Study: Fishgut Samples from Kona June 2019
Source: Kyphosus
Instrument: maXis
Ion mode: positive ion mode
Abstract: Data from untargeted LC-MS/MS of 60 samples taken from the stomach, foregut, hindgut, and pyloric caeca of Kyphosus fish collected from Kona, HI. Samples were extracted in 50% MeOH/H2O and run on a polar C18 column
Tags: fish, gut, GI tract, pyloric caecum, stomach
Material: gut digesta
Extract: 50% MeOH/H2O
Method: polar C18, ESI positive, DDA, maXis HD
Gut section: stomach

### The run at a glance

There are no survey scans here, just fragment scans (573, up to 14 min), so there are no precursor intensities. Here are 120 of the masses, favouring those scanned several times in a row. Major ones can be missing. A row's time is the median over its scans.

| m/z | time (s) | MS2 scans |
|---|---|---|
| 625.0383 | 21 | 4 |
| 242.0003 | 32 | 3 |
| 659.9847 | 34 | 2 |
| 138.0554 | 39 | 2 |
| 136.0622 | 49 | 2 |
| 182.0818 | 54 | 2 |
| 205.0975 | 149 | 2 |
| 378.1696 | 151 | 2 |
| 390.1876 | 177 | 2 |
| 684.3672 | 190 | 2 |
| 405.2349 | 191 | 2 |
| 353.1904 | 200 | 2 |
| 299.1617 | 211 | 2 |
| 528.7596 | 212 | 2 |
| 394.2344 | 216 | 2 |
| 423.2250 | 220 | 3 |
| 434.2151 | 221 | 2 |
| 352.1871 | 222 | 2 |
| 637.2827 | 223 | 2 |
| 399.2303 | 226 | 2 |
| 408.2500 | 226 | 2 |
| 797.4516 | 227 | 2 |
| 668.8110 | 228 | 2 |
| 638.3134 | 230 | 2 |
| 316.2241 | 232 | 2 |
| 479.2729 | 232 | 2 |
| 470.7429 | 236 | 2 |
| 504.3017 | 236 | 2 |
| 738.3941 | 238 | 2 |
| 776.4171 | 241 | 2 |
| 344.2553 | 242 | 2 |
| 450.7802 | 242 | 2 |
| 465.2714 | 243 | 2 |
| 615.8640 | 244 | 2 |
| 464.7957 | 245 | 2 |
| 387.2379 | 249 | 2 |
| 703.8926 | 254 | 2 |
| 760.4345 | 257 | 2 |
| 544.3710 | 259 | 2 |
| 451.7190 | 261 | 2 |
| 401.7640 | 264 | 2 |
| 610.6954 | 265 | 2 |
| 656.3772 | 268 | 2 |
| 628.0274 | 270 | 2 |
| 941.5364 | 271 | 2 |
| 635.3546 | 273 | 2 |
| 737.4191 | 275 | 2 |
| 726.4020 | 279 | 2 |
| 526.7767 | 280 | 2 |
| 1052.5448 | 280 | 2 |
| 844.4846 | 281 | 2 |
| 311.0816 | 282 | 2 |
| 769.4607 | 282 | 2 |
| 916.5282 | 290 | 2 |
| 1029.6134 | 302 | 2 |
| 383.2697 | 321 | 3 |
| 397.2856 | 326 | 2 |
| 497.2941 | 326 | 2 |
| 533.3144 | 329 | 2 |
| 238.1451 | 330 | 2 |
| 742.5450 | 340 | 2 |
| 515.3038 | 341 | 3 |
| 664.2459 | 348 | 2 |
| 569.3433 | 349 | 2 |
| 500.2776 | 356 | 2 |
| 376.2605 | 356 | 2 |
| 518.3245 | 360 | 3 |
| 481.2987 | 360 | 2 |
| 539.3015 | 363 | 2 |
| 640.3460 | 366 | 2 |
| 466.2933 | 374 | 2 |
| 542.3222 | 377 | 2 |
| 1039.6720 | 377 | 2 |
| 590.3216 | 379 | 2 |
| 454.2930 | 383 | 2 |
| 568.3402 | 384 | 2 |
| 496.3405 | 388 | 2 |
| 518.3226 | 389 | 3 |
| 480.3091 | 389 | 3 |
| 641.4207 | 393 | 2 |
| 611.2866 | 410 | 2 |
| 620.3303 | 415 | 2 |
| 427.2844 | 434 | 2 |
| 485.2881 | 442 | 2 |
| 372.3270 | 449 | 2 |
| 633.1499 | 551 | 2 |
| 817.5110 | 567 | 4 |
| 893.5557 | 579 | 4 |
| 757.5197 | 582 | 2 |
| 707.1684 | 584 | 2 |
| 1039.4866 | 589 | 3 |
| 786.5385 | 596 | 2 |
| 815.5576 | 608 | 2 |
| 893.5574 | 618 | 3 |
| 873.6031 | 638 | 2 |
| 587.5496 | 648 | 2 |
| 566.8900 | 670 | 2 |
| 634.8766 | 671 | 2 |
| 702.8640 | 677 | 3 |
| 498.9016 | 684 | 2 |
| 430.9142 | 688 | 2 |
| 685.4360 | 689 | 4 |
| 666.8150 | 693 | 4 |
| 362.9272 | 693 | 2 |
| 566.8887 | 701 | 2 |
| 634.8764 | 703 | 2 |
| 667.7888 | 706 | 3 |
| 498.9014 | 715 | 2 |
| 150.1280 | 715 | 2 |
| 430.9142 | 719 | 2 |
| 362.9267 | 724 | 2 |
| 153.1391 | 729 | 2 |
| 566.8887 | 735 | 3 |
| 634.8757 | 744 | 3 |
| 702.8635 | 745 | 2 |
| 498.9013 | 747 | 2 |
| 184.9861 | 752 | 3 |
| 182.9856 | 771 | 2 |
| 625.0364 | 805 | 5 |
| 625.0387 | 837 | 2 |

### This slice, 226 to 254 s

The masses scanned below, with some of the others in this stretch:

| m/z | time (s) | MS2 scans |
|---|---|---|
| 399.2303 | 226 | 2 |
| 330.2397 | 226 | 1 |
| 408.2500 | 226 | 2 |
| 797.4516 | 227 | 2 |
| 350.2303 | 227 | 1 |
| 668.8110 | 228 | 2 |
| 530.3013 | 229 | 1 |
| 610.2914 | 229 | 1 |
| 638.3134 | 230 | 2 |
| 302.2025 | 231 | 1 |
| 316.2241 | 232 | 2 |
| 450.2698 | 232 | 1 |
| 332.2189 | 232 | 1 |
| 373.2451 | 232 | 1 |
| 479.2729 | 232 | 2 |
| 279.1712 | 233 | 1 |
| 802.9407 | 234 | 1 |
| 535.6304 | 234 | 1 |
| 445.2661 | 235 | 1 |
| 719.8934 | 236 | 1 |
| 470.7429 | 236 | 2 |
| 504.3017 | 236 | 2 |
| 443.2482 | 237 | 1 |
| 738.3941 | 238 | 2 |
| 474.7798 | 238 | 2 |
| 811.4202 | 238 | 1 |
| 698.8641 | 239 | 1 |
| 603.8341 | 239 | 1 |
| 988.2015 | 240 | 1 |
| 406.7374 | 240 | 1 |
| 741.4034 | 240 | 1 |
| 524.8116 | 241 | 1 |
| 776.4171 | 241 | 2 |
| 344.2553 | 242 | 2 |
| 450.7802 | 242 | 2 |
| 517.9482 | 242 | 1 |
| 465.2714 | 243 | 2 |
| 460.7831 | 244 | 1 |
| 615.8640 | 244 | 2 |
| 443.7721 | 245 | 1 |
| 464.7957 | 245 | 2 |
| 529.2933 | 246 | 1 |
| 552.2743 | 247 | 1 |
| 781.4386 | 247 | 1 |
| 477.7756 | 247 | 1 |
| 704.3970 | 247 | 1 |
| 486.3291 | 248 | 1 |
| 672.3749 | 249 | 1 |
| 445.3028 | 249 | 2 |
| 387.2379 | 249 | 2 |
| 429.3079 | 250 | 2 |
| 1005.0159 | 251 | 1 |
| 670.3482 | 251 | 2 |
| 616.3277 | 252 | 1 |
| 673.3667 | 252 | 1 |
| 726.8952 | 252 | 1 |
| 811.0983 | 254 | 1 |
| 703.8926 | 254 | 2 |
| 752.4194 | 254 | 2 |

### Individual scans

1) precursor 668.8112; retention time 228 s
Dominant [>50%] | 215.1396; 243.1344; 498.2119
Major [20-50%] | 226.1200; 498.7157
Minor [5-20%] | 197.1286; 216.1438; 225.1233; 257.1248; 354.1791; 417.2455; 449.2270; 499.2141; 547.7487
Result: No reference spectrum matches. Formula: undetermined.

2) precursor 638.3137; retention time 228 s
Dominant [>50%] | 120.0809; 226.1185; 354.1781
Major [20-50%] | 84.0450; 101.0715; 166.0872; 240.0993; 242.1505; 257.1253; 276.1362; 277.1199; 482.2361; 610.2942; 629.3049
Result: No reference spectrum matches. Formula: undetermined. Fragments with one fitting formula: 120.0809 C8H10N+, 101.0715 C4H9N2O+, 84.0450 C4H6NO+. Commonly read as 120.0809 (phenylalanine immonium), 84.0450 (glutamate or glutamine fragment), though other structures fit.

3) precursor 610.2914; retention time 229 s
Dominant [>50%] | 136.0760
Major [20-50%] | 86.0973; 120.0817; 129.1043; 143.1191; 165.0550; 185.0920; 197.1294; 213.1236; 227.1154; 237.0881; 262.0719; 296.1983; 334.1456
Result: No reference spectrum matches. Formula: undetermined. Fragments with one fitting formula: 143.1191 C7H15N2O+, 120.0817 C8H10N+, 86.0973 C5H12N+. Commonly read as 120.0817 (phenylalanine immonium), 86.0973 (leucine or isoleucine immonium), though other structures fit.

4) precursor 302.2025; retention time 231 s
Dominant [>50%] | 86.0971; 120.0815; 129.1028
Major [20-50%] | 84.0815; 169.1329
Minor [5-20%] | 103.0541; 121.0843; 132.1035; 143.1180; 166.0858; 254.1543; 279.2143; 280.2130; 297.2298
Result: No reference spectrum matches. Formula: undetermined. Fragments with one fitting formula: 129.1028 C6H13N2O+, 86.0971 C5H12N+, 84.0815 C5H10N+. Commonly read as 86.0971 (leucine or isoleucine immonium), 84.0815 (lysine or pipecolate immonium), though other structures fit.

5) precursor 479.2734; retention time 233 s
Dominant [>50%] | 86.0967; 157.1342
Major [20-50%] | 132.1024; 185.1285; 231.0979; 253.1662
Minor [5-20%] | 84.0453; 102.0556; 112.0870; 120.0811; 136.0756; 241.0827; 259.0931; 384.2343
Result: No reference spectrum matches. Formula: undetermined. Fragments with one fitting formula: 157.1342 C8H17N2O+, 120.0811 C8H10N+, 112.0870 C5H10N3+, 102.0556 C4H8NO2+, 86.0967 C5H12N+, 84.0453 C4H6NO+. Commonly read as 120.0811 (phenylalanine immonium), 86.0967 (leucine or isoleucine immonium), though other structures fit.

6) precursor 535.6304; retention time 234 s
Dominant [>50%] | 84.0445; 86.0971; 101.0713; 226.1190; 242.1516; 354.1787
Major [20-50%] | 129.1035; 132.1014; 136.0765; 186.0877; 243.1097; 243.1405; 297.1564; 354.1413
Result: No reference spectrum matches. Formula: undetermined. Fragments with one fitting formula: 136.0765 C8H10NO+, 129.1035 C6H13N2O+, 101.0713 C4H9N2O+, 86.0971 C5H12N+, 84.0445 C4H6NO+. Commonly read as 136.0765 (tyrosine immonium), 86.0971 (leucine or isoleucine immonium), 84.0445 (glutamate or glutamine fragment), though other structures fit.

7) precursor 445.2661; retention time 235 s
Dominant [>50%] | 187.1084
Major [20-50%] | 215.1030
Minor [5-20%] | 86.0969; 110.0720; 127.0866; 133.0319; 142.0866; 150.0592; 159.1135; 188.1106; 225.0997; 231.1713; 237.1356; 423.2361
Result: The ion is C20H37N4O7+. May be an in-source fragment. (p = 0.99).
Fragment ions:
86.0969 C5H12N+
110.0720 C5H8N3+
127.0866 C6H11N2O+
142.0866 C7H12NO2+
159.1135 C7H15N2O2+
187.1084 C8H15N2O3+
215.1030 C9H15N2O4+
225.0997 C9H13N4O3+
231.1713 C11H23N2O3+
237.1356 C11H17N4O2+

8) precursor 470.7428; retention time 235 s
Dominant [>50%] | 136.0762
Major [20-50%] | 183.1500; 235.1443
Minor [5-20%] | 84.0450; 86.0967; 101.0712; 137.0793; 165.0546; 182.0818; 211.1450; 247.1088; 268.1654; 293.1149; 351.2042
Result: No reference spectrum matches. Formula: undetermined. Fragments with one fitting formula: 101.0712 C4H9N2O+, 86.0967 C5H12N+, 84.0450 C4H6NO+.

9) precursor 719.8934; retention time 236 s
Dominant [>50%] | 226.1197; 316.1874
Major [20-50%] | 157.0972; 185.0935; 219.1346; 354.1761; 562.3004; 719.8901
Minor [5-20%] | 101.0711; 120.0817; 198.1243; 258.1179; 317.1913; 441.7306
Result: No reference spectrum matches. Formula: undetermined. Fragments with one fitting formula: 120.0817 C8H10N+, 101.0711 C4H9N2O+.

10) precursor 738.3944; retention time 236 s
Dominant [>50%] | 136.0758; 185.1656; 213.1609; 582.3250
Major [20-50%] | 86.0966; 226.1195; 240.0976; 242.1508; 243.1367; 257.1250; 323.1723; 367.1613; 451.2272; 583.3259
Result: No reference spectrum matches. Formula: undetermined. Fragments with one fitting formula: 86.0966 C5H12N+. Commonly read as 86.0966 (leucine or isoleucine immonium), though other structures fit.

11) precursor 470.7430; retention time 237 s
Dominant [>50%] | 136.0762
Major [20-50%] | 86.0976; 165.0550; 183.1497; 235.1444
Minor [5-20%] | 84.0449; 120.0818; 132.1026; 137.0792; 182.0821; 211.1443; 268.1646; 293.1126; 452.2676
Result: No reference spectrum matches. Formula: undetermined. Fragments with one fitting formula: 132.1026 C6H14NO2+, 120.0818 C8H10N+, 86.0976 C5H12N+, 84.0449 C4H6NO+. Commonly read as 86.0976 (leucine or isoleucine immonium), though other structures fit.

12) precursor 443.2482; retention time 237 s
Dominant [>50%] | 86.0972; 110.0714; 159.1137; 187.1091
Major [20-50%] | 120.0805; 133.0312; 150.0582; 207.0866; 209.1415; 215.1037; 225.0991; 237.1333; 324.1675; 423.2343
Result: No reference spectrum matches. Formula: undetermined. Fragments with one fitting formula: 159.1137 C7H15N2O2+, 120.0805 C8H10N+, 110.0714 C5H8N3+, 86.0972 C5H12N+. Commonly read as 120.0805 (phenylalanine immonium), 110.0714 (histidine immonium), 86.0972 (leucine or isoleucine immonium), though other structures fit.

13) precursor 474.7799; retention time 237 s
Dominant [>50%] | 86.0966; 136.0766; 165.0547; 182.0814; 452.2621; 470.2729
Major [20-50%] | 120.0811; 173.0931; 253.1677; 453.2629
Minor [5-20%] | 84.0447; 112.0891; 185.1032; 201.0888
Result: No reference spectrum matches. Formula: undetermined. Fragments with one fitting formula: 136.0766 C8H10NO+, 120.0811 C8H10N+, 86.0966 C5H12N+, 84.0447 C4H6NO+. Commonly read as 136.0766 (tyrosine immonium), 120.0811 (phenylalanine immonium), 86.0966 (leucine or isoleucine immonium), though other structures fit.

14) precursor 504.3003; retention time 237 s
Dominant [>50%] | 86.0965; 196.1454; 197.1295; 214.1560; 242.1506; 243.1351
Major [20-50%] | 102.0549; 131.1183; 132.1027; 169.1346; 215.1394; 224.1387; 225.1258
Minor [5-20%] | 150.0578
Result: Likely formula C22H41N5O8 ([M+H]+, ion C22H42N5O8+). (p = 0.88). Likely class: Carboxylic acids and derivatives. A better scan would help confirm this.
Fragment ions:
86.0965 C5H12N+
102.0549 C4H8NO2+
131.1183 C6H15N2O+
132.1027 C6H14NO2+
169.1346 C9H17N2O+
196.1454 C10H18N3O+
197.1295 C10H17N2O2+
214.1560 C10H20N3O2+
215.1394 C10H19N2O3+
225.1258 C14H15N3+•
242.1506 C11H20N3O3+
243.1351 C11H19N2O4+

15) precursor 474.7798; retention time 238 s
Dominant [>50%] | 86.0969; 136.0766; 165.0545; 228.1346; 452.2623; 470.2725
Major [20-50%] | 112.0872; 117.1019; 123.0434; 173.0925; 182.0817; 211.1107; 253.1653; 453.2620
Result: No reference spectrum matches. Formula: undetermined. Fragments with one fitting formula: 173.0925 C7H13N2O3+, 136.0766 C8H10NO+, 117.1019 C5H13N2O+, 112.0872 C5H10N3+, 86.0969 C5H12N+. Commonly read as 136.0766 (tyrosine immonium), 86.0969 (leucine or isoleucine immonium), though other structures fit.

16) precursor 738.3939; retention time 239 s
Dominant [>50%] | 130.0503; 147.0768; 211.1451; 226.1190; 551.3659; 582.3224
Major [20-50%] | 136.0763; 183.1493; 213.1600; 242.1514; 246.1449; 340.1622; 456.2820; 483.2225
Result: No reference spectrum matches. Formula: undetermined. Fragments with one fitting formula: 147.0768 C5H11N2O3+, 136.0763 C8H10NO+, 130.0503 C5H8NO3+. Commonly read as 136.0763 (tyrosine immonium), though other structures fit.

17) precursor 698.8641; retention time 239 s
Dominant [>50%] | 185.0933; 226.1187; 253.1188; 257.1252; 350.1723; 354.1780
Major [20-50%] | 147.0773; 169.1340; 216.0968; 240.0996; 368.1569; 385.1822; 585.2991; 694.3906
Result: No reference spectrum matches. Formula: undetermined.

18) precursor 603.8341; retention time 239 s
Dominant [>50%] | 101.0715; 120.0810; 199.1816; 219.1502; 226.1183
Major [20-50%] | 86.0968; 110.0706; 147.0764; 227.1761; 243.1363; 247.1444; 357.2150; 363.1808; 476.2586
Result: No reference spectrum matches. Formula: undetermined. Fragments with one fitting formula: 147.0764 C5H11N2O3+, 120.0810 C8H10N+, 101.0715 C4H9N2O+, 86.0968 C5H12N+. Commonly read as 120.0810 (phenylalanine immonium), 86.0968 (leucine or isoleucine immonium), though other structures fit.

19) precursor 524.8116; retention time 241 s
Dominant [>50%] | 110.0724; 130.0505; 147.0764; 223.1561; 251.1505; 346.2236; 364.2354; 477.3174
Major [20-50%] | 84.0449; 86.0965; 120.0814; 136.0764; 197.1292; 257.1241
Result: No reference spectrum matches. Formula: undetermined. Fragments with one fitting formula: 147.0764 C5H11N2O3+, 136.0764 C8H10NO+, 130.0505 C5H8NO3+, 120.0814 C8H10N+, 86.0965 C5H12N+, 84.0449 C4H6NO+. Commonly read as 136.0764 (tyrosine immonium), 120.0814 (phenylalanine immonium), 86.0965 (leucine or isoleucine immonium), though other structures fit.

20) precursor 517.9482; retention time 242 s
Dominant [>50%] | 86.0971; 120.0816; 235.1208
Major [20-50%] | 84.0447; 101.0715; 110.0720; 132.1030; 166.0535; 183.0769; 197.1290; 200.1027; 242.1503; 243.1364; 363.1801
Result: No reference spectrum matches. Formula: undetermined. Fragments with one fitting formula: 132.1030 C6H14NO2+, 120.0816 C8H10N+, 101.0715 C4H9N2O+, 86.0971 C5H12N+, 84.0447 C4H6NO+. Commonly read as 120.0816 (phenylalanine immonium), 86.0971 (leucine or isoleucine immonium), 84.0447 (glutamate or glutamine fragment), though other structures fit.

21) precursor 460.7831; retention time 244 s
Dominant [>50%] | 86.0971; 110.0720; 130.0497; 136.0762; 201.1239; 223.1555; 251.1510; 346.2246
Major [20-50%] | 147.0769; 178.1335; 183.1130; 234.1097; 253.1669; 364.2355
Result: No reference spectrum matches. Formula: undetermined. Fragments with one fitting formula: 147.0769 C5H11N2O3+, 130.0497 C5H8NO3+, 86.0971 C5H12N+. Commonly read as 86.0971 (leucine or isoleucine immonium), though other structures fit.

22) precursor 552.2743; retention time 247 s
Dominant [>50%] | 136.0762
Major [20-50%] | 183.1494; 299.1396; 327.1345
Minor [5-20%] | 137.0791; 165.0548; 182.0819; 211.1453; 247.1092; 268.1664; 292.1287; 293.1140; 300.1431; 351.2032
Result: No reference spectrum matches. Formula: undetermined.

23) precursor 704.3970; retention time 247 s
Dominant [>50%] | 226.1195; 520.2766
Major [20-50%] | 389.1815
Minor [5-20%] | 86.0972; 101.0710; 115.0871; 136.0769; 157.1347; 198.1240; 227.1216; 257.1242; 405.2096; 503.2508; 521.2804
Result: Likely formula C34H53N7O9 ([M+H]+, ion C34H54N7O9+). (p = 0.96).
Fragment ions:
86.0972 C5H12N+
101.0710 C4H9N2O+
115.0871 C5H11N2O+
136.0769 C8H10NO+
157.1347 C8H17N2O+
198.1240 C9H16N3O2+
226.1195 C10H16N3O3+

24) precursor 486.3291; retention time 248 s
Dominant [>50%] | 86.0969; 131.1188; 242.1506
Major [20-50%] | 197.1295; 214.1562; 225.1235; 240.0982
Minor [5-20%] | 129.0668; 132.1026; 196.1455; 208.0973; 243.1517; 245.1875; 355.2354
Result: Likely formula C23H43N5O6 ([M+H]+, ion C23H44N5O6+). (p = 0.96).
Fragment ions:
86.0969 C5H12N+
129.0668 C5H9N2O2+
131.1188 C6H15N2O+
132.1026 C6H14NO2+
196.1455 C10H18N3O+
197.1295 C10H17N2O2+
208.0973 C11H14NO3+
214.1562 C10H20N3O2+
225.1235 C11H17N2O3+
240.0982 C10H14N3O4+
242.1506 C11H20N3O3+
245.1875 C12H25N2O3+
355.2354 C17H31N4O4+

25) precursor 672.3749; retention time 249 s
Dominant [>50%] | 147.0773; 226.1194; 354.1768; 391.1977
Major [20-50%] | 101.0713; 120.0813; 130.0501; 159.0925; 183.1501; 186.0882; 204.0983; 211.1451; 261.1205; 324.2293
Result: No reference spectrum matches. Formula: undetermined. Fragments with one fitting formula: 159.0925 C10H11N2+, 130.0501 C5H8NO3+, 120.0813 C8H10N+, 101.0713 C4H9N2O+. Commonly read as 159.0925 (tryptophan immonium), 120.0813 (phenylalanine immonium), though other structures fit.

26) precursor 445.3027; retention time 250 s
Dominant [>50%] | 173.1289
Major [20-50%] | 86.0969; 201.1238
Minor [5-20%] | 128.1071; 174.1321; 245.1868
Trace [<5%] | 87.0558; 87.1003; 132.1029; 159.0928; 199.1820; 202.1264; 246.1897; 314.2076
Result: Likely formula C21H40N4O6 ([M+H]+, ion C21H41N4O6+). (p = 0.97).
Fragment ions:
86.0969 C5H12N+
128.1071 C7H14NO+
173.1289 C8H17N2O2+
201.1238 C9H17N2O3+
245.1868 C12H25N2O3+

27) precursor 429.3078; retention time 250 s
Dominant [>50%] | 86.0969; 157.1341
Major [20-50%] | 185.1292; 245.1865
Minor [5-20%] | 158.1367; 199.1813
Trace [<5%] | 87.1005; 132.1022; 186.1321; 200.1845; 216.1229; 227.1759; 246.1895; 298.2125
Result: Likely formula C21H40N4O5 ([M+H]+, ion C21H41N4O5+). (p = 0.99).
Fragment ions:
86.0969 C5H12N+
157.1341 C8H17N2O+
185.1292 C9H17N2O2+
199.1813 C11H23N2O+
245.1865 C12H25N2O3+
Chance of each structure for C21H40N4O5 [M+H]+:
0.09 CC(C)CC(NC(=O)C(CC(C)C)NC(=O)C(CC(C)C)NC(=O)C(C)N)C(=O)O (in silico)
0.03 CCC(C)C(NC(=O)C(CC(C)C)NC(=O)C(CC(C)C)NC(=O)C(C)N)C(=O)O (in silico)
0.88 not listed

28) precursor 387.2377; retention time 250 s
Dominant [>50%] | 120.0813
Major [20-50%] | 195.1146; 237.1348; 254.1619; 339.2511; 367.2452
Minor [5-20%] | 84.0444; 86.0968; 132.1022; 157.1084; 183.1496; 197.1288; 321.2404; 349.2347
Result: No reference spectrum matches. Formula: undetermined. Fragments with one fitting formula: 157.1084 C6H13N4O+, 120.0813 C8H10N+, 86.0968 C5H12N+, 84.0444 C4H6NO+. Commonly read as 120.0813 (phenylalanine immonium), 86.0968 (leucine or isoleucine immonium), 84.0444 (glutamate or glutamine fragment), though other structures fit.

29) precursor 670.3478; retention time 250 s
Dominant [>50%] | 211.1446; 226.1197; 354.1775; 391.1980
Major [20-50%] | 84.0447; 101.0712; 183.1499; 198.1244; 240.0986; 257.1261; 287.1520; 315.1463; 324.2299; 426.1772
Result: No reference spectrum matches. Formula: undetermined. Fragments with one fitting formula: 101.0712 C4H9N2O+, 84.0447 C4H6NO+. Commonly read as 84.0447 (glutamate or glutamine fragment), though other structures fit.

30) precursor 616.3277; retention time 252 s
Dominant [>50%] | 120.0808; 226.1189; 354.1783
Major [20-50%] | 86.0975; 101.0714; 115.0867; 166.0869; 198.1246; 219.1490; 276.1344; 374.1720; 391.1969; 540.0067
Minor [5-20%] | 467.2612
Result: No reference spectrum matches. Formula: undetermined. Fragments with one fitting formula: 120.0808 C8H10N+, 115.0867 C5H11N2O+, 101.0714 C4H9N2O+, 86.0975 C5H12N+. Commonly read as 120.0808 (phenylalanine immonium), 86.0975 (leucine or isoleucine immonium), though other structures fit.

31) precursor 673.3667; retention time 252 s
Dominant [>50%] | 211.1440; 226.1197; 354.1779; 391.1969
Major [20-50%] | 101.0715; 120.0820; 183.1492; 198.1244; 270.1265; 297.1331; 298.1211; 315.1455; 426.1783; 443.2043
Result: Tentative composition C32H49N8O8+. (p = 0.51).
Fragment ions:
101.0715 C4H9N2O+
120.0820 C8H10N+
183.1492 C10H19N2O+
198.1244 C9H16N3O2+
211.1440 C11H19N2O2+
226.1197 C10H16N3O3+
270.1265 C17H18O3+•
354.1779 C15H24N5O5+
426.1783 C21H24N5O5+
443.2043 C21H27N6O5+

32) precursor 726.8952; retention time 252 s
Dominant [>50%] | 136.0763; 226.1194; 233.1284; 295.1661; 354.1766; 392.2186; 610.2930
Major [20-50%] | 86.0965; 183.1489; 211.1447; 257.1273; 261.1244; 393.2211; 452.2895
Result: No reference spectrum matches. Formula: undetermined. Fragments with one fitting formula: 136.0763 C8H10NO+, 86.0965 C5H12N+. Commonly read as 136.0763 (tyrosine immonium), 86.0965 (leucine or isoleucine immonium), though other structures fit.

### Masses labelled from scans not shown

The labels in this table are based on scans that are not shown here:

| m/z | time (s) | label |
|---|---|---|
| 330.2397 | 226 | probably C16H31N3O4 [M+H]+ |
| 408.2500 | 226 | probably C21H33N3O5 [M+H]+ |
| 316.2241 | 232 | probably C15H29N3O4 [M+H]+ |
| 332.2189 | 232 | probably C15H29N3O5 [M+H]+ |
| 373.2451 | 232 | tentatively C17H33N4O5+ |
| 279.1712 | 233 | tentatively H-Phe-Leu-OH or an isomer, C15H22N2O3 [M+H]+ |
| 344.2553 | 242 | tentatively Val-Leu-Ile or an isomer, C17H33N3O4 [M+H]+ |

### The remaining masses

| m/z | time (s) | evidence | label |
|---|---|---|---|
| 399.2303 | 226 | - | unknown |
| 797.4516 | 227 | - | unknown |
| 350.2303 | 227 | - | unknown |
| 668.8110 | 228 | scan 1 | unknown |
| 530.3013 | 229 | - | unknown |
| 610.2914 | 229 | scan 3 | unknown |
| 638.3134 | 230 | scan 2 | unknown |
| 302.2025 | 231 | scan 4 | unknown |
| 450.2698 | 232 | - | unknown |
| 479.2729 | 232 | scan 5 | unknown |
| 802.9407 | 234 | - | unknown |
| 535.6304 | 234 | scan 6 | unknown |
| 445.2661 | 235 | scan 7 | C20H37N4O7+ |
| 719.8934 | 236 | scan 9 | unknown |
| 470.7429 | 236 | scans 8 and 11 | unknown |
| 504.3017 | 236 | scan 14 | probably C22H41N5O8 [M+H]+ |
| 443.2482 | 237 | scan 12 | unknown |
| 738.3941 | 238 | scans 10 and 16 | unknown |
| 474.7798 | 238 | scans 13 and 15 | unknown |
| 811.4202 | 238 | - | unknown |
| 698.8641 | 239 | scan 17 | unknown |
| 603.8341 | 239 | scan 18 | unknown |
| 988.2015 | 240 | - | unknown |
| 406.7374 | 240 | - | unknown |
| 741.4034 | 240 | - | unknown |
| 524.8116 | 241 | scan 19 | unknown |
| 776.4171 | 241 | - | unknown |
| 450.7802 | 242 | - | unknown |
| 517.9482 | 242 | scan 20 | unknown |
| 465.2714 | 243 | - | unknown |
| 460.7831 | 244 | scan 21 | unknown |
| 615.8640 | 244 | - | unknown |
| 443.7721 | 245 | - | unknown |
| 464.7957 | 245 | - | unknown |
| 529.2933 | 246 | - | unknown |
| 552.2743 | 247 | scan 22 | unknown |
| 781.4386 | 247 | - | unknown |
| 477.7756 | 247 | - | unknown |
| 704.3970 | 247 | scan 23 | probably C34H53N7O9 [M+H]+ |
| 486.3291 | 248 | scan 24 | probably C23H43N5O6 [M+H]+ |
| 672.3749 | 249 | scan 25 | unknown |
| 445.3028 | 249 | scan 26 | probably C21H40N4O6 [M+H]+ |
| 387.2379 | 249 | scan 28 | unknown |
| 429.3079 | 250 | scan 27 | probably C21H40N4O5 [M+H]+ |
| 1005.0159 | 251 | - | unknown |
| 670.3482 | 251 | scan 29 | unknown |
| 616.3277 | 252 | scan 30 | unknown |
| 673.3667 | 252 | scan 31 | tentatively C32H49N8O8+ |
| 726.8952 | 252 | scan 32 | unknown |
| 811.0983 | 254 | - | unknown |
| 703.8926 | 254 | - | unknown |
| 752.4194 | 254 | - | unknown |